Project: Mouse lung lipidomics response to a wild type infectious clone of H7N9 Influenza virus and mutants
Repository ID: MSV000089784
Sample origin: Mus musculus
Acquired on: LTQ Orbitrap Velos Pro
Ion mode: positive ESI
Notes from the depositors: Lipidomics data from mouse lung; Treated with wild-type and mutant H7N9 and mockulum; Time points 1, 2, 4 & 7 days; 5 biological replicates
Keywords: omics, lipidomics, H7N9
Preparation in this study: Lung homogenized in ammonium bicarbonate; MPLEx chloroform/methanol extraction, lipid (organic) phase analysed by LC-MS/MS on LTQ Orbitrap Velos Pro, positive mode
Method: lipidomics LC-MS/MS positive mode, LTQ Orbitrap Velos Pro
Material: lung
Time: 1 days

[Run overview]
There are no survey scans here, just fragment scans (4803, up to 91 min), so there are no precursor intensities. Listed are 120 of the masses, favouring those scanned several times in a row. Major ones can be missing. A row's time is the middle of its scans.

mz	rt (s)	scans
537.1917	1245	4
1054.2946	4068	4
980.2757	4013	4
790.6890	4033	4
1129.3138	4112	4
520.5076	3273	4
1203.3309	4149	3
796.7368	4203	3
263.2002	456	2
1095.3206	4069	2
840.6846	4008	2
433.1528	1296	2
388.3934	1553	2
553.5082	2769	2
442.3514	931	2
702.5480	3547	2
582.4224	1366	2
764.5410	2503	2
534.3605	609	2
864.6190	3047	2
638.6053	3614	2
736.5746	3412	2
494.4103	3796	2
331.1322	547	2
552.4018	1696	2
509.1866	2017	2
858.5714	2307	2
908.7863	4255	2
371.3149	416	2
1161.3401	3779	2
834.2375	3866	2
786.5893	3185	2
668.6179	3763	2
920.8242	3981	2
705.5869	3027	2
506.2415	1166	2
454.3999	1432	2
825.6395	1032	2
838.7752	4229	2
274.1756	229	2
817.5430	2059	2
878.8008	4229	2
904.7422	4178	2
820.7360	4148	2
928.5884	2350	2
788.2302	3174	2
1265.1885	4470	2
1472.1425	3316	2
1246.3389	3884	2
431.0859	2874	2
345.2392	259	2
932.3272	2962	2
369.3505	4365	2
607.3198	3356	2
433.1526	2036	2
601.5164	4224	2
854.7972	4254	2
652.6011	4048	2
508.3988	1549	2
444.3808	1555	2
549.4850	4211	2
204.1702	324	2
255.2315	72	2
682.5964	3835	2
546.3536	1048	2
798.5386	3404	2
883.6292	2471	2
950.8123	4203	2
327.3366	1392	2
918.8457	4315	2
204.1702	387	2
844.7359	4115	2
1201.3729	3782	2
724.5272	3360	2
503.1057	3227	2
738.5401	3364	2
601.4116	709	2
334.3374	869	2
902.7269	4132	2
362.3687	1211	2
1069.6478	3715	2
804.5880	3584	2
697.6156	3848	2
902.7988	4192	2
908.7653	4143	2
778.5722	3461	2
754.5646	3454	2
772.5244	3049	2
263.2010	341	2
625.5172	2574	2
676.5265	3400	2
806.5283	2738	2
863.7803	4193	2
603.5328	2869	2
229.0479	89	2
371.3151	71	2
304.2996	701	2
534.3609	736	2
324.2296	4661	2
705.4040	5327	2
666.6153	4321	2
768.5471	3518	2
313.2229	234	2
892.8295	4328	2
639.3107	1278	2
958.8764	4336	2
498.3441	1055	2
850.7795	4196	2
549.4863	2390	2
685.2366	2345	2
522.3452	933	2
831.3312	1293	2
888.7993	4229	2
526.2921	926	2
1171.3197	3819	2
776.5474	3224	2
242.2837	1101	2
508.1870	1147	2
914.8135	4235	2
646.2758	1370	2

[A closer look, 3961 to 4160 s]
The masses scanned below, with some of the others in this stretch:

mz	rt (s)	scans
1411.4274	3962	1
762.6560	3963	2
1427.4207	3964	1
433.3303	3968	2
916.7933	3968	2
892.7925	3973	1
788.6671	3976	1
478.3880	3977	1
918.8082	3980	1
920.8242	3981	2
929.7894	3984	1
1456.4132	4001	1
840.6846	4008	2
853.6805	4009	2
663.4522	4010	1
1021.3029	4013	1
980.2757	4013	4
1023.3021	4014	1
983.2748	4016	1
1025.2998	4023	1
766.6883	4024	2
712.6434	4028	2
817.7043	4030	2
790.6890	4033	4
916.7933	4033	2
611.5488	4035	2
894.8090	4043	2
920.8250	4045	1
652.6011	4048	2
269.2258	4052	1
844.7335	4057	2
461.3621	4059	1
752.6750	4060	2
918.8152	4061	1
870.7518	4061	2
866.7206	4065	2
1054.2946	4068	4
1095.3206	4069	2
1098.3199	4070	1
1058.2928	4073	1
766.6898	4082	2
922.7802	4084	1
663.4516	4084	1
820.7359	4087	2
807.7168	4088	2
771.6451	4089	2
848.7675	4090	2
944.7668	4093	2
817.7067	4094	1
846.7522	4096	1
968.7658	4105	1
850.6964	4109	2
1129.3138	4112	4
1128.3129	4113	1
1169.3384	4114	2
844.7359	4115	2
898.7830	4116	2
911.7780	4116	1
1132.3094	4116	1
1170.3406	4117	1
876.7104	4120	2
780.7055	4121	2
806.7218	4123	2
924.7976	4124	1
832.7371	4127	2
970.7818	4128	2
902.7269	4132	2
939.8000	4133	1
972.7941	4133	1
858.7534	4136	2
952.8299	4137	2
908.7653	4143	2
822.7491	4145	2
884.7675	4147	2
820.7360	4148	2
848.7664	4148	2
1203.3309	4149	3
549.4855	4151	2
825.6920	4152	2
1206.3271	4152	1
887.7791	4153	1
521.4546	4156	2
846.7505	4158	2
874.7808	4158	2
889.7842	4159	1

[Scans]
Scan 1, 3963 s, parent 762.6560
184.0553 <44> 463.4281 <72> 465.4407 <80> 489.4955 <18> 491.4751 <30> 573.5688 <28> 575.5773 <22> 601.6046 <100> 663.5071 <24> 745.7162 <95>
Ion formula C47H88NO6+; adduct and structure open. This scan alone may not settle the call. Much of the strong signal is not assigned to this ion.

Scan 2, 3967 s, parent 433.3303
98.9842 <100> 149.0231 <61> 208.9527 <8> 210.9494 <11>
Best ion formula, uncertain: C27H45O4+. Much of the strong signal is not assigned to this ion.

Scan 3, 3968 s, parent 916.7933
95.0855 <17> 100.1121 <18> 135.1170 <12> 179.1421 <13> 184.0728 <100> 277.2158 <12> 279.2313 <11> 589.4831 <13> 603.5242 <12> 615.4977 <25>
Small ions: 135.1170 C10H15+, 100.1121 C6H14N+, 95.0855 C7H11+. No confident formula. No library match.

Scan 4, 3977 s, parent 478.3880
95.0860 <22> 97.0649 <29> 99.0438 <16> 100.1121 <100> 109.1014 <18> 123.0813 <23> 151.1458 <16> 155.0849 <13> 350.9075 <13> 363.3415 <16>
Best ion formula, uncertain: C29H52NO4+.
Peaks:
- 155.0849: C12H11+
- 123.0813: C8H11O+
- 109.1014: C8H13+
- 100.1121: C6H14N+
- 99.0438: C5H7O2+
- 97.0649: C6H9O+
- 95.0860: C7H11+

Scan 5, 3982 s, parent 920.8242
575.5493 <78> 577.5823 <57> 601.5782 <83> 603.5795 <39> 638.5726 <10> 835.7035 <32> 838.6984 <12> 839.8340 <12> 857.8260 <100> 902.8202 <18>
Best ion formula, uncertain: C57H110NO7+.

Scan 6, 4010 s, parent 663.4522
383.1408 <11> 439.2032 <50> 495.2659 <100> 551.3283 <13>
[M+H]+ of C42H63O4P; probably Tris(2,4-di-tert-butylphenyl)phosphate, CC(C)(C)c1ccc(OP(=O)(Oc2ccc(C(C)(C)C)cc2C(C)(C)C)Oc2ccc(C(C)(C)C)cc2C(C)(C)C)c(C(C)(C)C)c1 or a near isomer.
Possible structures for C42H63O4P [M+H]+ (probability):
- Tris(2,4-di-tert-butylphenyl)phosphate, CC(C)(C)c1ccc(OP(=O)(Oc2ccc(C(C)(C)C)cc2C(C)(C)C)Oc2ccc(C(C)(C)C)cc2C(C)(C)C)c(C(C)(C)C)c1 (0.43)
- tris(3,5-ditert-butylphenyl) phosphate, CC(C)(C)c1cc(OP(=O)(Oc2cc(C(C)(C)C)cc(C(C)(C)C)c2)Oc2cc(C(C)(C)C)cc(C(C)(C)C)c2)cc(C(C)(C)C)c1 (0.03)
- other (0.54)
Peaks:
- 551.3283: C34H48O4P+
- 495.2659: C30H40O4P+
- 439.2032: C26H32O4P+
- 383.1408: C22H24O4P+

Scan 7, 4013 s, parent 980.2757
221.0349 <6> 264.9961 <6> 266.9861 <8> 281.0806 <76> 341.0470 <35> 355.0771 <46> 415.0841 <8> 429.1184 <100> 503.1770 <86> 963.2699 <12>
Reads as siloxane background ion. This scan alone may not settle the call.

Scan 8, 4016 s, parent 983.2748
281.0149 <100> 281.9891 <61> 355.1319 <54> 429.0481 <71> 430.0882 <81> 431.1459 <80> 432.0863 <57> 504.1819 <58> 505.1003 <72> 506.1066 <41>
Reads as siloxane background ion. This scan alone may not settle the call.

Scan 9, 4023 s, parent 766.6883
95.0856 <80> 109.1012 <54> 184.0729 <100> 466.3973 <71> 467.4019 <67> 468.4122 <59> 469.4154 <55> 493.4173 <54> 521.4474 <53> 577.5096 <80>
Small ions: 109.1012 C8H13+, 95.0856 C7H11+. No confident formula. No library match.

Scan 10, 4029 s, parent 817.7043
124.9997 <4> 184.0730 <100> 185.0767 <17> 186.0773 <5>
Best ion formula, uncertain: C47H96N2O6P+. What was isolated is the M+2 isotope of that ion.

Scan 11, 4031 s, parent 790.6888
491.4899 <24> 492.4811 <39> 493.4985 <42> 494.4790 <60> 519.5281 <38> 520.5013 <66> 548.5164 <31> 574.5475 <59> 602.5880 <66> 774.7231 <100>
Ion formula C49H92NO6+; adduct and structure open. This scan alone may not settle the call.

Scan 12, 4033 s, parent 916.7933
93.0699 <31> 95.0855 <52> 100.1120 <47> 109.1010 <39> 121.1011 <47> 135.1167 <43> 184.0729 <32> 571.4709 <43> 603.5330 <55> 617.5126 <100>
Formula only (level 4): ion C57H106NO7+; adduct uncertain.
Peaks:
- 617.5126: C39H69O5+
- 603.5330: C39H71O4+
- 571.4709: C37H63O4+
- 135.1167: C10H15+
- 121.1011: C9H13+
- 109.1010: C8H13+
- 100.1120: C6H14N+
- 95.0855: C7H11+
- 93.0699: C7H9+

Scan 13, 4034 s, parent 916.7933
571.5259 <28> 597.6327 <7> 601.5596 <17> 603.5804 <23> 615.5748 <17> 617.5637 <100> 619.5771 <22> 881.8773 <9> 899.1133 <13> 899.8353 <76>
Ion formula C57H106NO7+; adduct and structure open. This scan alone may not settle the call.

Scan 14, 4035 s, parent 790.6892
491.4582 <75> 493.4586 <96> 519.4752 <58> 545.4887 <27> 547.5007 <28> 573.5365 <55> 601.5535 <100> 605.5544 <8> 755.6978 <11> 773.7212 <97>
Ion formula C49H92NO6+; adduct and structure open. This scan alone may not settle the call.

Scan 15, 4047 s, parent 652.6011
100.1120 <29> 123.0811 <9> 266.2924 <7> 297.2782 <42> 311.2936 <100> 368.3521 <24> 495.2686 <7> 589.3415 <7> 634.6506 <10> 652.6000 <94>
Best ion formula, uncertain: C44H78NO2+.
Possible structures for C44H74O2 [M+NH4]+ (probability):
- CCCCCCCCC=CCCCCCC(=O)OC1CCC2(C)C(=CCC3C2CCC2(C)C(C(C)C=CC(C)C(C)C)CCC32)C1 (0.08)
- CCCCCCC=CCCCCCCCC(=O)OC1CCC2(C)C(=CCC3C2CCC2(C)C(C(C)C=CC(C)C(C)C)CCC32)C1 (0.03)
- other (0.89)
Peaks:
- 652.6000: C44H78NO2+ (precursor)
- 368.3521: C23H46NO2+
- 311.2936: C20H39O2+
- 297.2782: C19H37O2+
- 123.0811: C8H11O+
- 100.1120: C6H14N+

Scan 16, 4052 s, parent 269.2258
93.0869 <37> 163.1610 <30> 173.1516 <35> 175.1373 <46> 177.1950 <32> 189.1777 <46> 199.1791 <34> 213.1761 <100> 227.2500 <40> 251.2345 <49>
No confident formula. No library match.

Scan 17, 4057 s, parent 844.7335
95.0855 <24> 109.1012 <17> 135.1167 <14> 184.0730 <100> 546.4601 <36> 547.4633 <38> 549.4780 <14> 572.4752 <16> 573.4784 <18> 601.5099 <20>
Small ions: 135.1167 C10H15+, 109.1012 C8H13+, 95.0855 C7H11+. No confident formula. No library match.

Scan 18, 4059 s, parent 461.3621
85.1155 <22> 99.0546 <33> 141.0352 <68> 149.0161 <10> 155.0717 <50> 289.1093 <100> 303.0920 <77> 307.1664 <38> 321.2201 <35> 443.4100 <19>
Best ion formula, uncertain: C29H49O4+. This scan alone may not settle the call. Much of the strong signal is not assigned to this ion.

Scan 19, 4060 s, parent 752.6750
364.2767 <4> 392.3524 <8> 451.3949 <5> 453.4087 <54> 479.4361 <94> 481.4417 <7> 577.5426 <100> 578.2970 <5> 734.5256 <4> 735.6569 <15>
Ion formula C46H90NO6+; adduct and structure open. This scan alone may not settle the call.

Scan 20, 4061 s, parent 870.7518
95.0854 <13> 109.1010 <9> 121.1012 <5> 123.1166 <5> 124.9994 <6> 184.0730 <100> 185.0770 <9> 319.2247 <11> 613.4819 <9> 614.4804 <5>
Small ions: 121.1012 C9H13+, 109.1010 C8H13+, 95.0854 C7H11+. No confident formula. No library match.

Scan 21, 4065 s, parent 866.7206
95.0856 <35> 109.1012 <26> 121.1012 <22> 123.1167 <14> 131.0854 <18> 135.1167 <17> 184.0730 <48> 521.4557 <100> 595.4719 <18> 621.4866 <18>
Lipid: TG 52:7 (C55H92O6, [M+NH4]+).
Peaks:
- 621.4866: C41H65O4+
- 595.4719: C39H63O4+
- 521.4557: C33H61O4+
- 135.1167: C10H15+
- 131.0854: C10H11+
- 123.1167: C9H15+
- 121.1012: C9H13+
- 109.1012: C8H13+
- 95.0856: C7H11+

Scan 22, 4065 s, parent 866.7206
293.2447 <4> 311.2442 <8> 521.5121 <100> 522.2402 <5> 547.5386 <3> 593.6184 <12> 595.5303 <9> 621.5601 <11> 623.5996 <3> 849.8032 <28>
Best ion formula, uncertain: C55H96NO6+.

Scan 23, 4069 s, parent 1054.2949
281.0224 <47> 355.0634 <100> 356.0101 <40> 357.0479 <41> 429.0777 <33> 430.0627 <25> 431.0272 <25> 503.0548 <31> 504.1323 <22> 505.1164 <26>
Reads as siloxane background ion. This scan alone may not settle the call.

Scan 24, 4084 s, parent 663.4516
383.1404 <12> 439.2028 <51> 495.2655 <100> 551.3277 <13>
[M+H]+ of C42H63O4P; probably Tris(2,4-di-tert-butylphenyl)phosphate, CC(C)(C)c1ccc(OP(=O)(Oc2ccc(C(C)(C)C)cc2C(C)(C)C)Oc2ccc(C(C)(C)C)cc2C(C)(C)C)c(C(C)(C)C)c1 or a near isomer.
Possible structures for C42H63O4P [M+H]+ (probability):
- Tris(2,4-di-tert-butylphenyl)phosphate, CC(C)(C)c1ccc(OP(=O)(Oc2ccc(C(C)(C)C)cc2C(C)(C)C)Oc2ccc(C(C)(C)C)cc2C(C)(C)C)c(C(C)(C)C)c1 (0.43)
- tris(3,5-ditert-butylphenyl) phosphate, CC(C)(C)c1cc(OP(=O)(Oc2cc(C(C)(C)C)cc(C(C)(C)C)c2)Oc2cc(C(C)(C)C)cc(C(C)(C)C)c2)cc(C(C)(C)C)c1 (0.03)
- other (0.54)
Peaks:
- 551.3277: C34H48O4P+
- 495.2655: C30H40O4P+
- 439.2028: C26H32O4P+
- 383.1404: C22H24O4P+

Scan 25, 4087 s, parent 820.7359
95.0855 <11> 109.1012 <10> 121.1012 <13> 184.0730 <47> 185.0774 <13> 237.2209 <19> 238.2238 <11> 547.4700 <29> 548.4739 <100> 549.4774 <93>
Small ions: 121.1012 C9H13+, 109.1012 C8H13+, 95.0855 C7H11+. No confident formula. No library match.

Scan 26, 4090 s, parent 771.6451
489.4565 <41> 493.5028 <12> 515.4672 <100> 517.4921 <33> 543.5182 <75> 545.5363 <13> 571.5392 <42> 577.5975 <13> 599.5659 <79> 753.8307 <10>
Ion formula C47H88NaO6+; adduct and structure open. This scan alone may not settle the call.

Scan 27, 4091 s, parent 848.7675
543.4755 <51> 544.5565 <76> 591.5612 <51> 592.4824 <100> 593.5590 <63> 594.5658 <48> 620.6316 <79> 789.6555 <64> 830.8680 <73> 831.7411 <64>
Best ion formula, uncertain: C53H102NO6+.

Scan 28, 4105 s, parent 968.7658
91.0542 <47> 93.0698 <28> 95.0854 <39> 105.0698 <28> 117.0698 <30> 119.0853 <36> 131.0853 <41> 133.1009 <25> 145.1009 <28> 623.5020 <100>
C63H102NO6+; most likely C63H98O6 as [M+NH4]+. No structure assigned.
Peaks:
- 623.5020: C41H67O4+
- 145.1009: C11H13+
- 133.1009: C10H13+
- 131.0853: C10H11+
- 119.0853: C9H11+
- 117.0698: C9H9+
- 105.0698: C8H9+
- 95.0854: C7H11+
- 93.0698: C7H9+
- 91.0542: C7H7+

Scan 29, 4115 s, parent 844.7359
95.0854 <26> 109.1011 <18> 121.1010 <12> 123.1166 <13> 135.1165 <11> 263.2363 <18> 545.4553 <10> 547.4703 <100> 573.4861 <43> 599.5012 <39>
Level 3: TG 50:4 | C53H94O6 | [M+NH4]+.
Peaks:
- 599.5012: C39H67O4+
- 573.4861: C37H65O4+
- 547.4703: C35H63O4+
- 545.4553: C35H61O4+
- 263.2363: C18H31O+
- 135.1165: C10H15+
- 123.1166: C9H15+
- 121.1010: C9H13+
- 109.1011: C8H13+
- 95.0854: C7H11+

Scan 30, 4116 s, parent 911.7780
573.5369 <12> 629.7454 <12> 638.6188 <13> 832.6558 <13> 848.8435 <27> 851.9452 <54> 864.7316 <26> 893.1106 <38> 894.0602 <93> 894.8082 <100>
Best ion formula, uncertain: C57H103N2O6+. Another ion of the same compound would help confirm this.

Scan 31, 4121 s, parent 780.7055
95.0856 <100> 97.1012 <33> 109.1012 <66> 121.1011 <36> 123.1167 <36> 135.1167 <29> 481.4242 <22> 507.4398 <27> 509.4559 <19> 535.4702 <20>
Best ion formula, uncertain: C48H94NO6+.
Peaks:
- 535.4702: C34H63O4+
- 509.4559: C32H61O4+
- 507.4398: C32H59O4+
- 481.4242: C30H57O4+
- 135.1167: C10H15+
- 123.1167: C9H15+
- 121.1011: C9H13+
- 109.1012: C8H13+
- 97.1012: C7H13+
- 95.0856: C7H11+

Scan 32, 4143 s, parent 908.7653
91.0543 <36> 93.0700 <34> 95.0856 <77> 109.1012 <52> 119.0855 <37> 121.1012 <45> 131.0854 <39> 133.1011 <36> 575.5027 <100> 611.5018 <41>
Level 3: TG 55:7 | C58H98O6 | [M+NH4]+.
Peaks:
- 611.5018: C40H67O4+
- 575.5027: C37H67O4+
- 133.1011: C10H13+
- 131.0854: C10H11+
- 121.1012: C9H13+
- 119.0855: C9H11+
- 109.1012: C8H13+
- 95.0856: C7H11+
- 93.0700: C7H9+
- 91.0543: C7H7+

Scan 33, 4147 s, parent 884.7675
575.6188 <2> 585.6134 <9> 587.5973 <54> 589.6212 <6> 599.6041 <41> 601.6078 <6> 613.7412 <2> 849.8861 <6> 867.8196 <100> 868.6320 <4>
Best ion formula, uncertain: C56H102NO6+. Much of the strong signal is not assigned to this ion.

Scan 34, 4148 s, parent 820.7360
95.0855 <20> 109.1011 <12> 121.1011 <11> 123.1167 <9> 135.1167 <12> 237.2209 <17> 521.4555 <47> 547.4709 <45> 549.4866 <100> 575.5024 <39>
triacylglycerol; TG 48:2; C51H94O6; [M+NH4]+.
Peaks:
- 575.5024: C37H67O4+
- 549.4866: C35H65O4+
- 547.4709: C35H63O4+
- 521.4555: C33H61O4+
- 237.2209: C16H29O+
- 135.1167: C10H15+
- 123.1167: C9H15+
- 121.1011: C9H13+
- 109.1011: C8H13+
- 95.0855: C7H11+

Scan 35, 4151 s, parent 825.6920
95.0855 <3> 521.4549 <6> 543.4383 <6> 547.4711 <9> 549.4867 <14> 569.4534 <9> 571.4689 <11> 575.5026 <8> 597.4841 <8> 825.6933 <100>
Comes out with scan 34, and the two masses fit one molecule, C51H94O6, as [M+NH4]+ there and [M+Na]+ here. The ion is then C51H94NaO6+.
Peaks:
- 825.6933: C51H94NaO6+ (precursor)
- 597.4841: C37H66NaO4+
- 571.4689: C35H64NaO4+
- 569.4534: C35H62NaO4+
- 95.0855: C7H11+

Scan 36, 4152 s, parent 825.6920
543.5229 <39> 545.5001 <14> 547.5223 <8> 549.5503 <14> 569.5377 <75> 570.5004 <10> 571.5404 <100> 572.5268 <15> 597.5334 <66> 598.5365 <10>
Appears at about the same time as scan 34, and the two masses fit one molecule, C51H94O6, as [M+NH4]+ there and [M+Na]+ here. So this ion is probably C51H94NaO6+.

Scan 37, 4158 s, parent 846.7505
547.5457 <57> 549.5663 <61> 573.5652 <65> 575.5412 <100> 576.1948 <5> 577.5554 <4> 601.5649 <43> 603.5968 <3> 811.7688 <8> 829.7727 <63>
Ion formula C53H100NO6+; adduct and structure open. This scan alone may not settle the call.
Peaks:
- 575.5412: C38H71O3+
- 547.5457: C37H71O2+

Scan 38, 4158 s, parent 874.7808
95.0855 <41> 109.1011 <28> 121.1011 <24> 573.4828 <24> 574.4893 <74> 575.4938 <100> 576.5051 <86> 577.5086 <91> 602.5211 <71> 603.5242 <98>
Ion formula C55H104NO6+; adduct and structure open.
Peaks:
- 603.5242: C38H69NO4+•
- 577.5086: C36H67NO4+•
- 121.1011: C9H13+
- 109.1011: C8H13+
- 95.0855: C7H11+

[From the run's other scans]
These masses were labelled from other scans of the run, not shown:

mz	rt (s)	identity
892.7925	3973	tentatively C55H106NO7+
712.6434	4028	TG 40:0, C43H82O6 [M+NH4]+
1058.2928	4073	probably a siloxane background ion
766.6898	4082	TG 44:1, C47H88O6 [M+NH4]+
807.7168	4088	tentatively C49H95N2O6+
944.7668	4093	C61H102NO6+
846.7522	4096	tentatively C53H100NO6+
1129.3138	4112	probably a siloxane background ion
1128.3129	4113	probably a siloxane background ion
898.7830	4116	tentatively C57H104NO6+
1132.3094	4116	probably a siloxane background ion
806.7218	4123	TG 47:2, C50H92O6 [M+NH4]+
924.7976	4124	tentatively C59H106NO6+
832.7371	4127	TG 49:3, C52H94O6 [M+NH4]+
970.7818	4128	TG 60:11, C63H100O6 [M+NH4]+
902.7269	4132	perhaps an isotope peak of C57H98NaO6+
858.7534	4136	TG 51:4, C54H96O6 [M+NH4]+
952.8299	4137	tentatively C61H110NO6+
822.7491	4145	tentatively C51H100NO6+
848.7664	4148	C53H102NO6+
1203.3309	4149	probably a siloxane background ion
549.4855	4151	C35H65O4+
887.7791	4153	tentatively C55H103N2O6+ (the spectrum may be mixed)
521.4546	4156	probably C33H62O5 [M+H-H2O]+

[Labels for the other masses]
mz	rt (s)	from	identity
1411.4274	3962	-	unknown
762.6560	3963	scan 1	probably C47H88NO6+ (the spectrum may be mixed)
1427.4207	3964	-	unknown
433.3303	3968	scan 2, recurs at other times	tentatively C27H45O4+ (the spectrum may be mixed) (perhaps background, or a peak's tail)
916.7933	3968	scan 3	unknown
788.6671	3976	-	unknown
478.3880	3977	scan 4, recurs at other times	tentatively C29H52NO4+ (perhaps background, or a peak's tail)
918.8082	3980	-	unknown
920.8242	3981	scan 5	tentatively C57H110NO7+
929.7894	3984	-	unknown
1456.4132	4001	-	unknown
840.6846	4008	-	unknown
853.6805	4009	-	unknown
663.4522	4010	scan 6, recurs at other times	likely Tris(2,4-di-tert-butylphenyl)phosphate or an isomer, C42H63O4P [M+H]+, usually a lab contaminant (perhaps background, or a peak's tail)
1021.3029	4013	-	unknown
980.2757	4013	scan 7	probably a siloxane background ion
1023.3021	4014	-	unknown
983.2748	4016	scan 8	probably a siloxane background ion
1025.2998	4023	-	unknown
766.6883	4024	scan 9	unknown
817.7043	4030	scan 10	perhaps an isotope peak of C47H96N2O6P+
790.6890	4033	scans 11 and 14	probably C49H92NO6+
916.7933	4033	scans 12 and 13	C57H106NO7+
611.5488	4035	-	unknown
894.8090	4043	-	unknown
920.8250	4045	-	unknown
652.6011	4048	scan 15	tentatively C44H78NO2+
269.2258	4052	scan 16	unknown
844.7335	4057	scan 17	unknown
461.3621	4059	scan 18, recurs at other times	tentatively C29H49O4+ (the spectrum may be mixed) (perhaps background, or a peak's tail)
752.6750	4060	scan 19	probably C46H90NO6+
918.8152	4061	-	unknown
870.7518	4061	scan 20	unknown
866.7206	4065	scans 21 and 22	TG 52:7, C55H92O6 [M+NH4]+
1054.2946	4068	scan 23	probably a siloxane background ion
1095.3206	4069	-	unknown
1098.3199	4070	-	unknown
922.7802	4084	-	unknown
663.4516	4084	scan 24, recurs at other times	likely Tris(2,4-di-tert-butylphenyl)phosphate or an isomer, C42H63O4P [M+H]+, usually a lab contaminant (perhaps background, or a peak's tail)
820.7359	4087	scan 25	unknown
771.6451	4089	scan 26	probably C47H88NaO6+
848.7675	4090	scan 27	tentatively C53H102NO6+
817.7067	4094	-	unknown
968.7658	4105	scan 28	probably C63H98O6 [M+NH4]+
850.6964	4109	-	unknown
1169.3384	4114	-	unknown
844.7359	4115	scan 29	TG 50:4, C53H94O6 [M+NH4]+
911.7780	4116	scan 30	tentatively C57H103N2O6+
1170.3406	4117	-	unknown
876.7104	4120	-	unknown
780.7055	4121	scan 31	tentatively C48H94NO6+
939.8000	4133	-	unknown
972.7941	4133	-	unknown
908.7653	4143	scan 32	TG 55:7, C58H98O6 [M+NH4]+
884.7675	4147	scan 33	tentatively C56H102NO6+ (the spectrum may be mixed)
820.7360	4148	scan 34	TG 48:2, C51H94O6 [M+NH4]+
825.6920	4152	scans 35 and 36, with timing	probably [M+Na]+ of the molecule that gives 820.7360 (TG 48:2)
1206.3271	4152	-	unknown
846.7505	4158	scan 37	probably C53H100NO6+
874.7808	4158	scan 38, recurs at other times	C55H104NO6+ (perhaps background, or a peak's tail)
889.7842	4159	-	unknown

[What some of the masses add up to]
- At 4148 s, 2 masses probably come from one molecule, TG 48:2 (C51H94O6): 820.7360 [M+NH4]+ and 825.6920 [M+Na]+.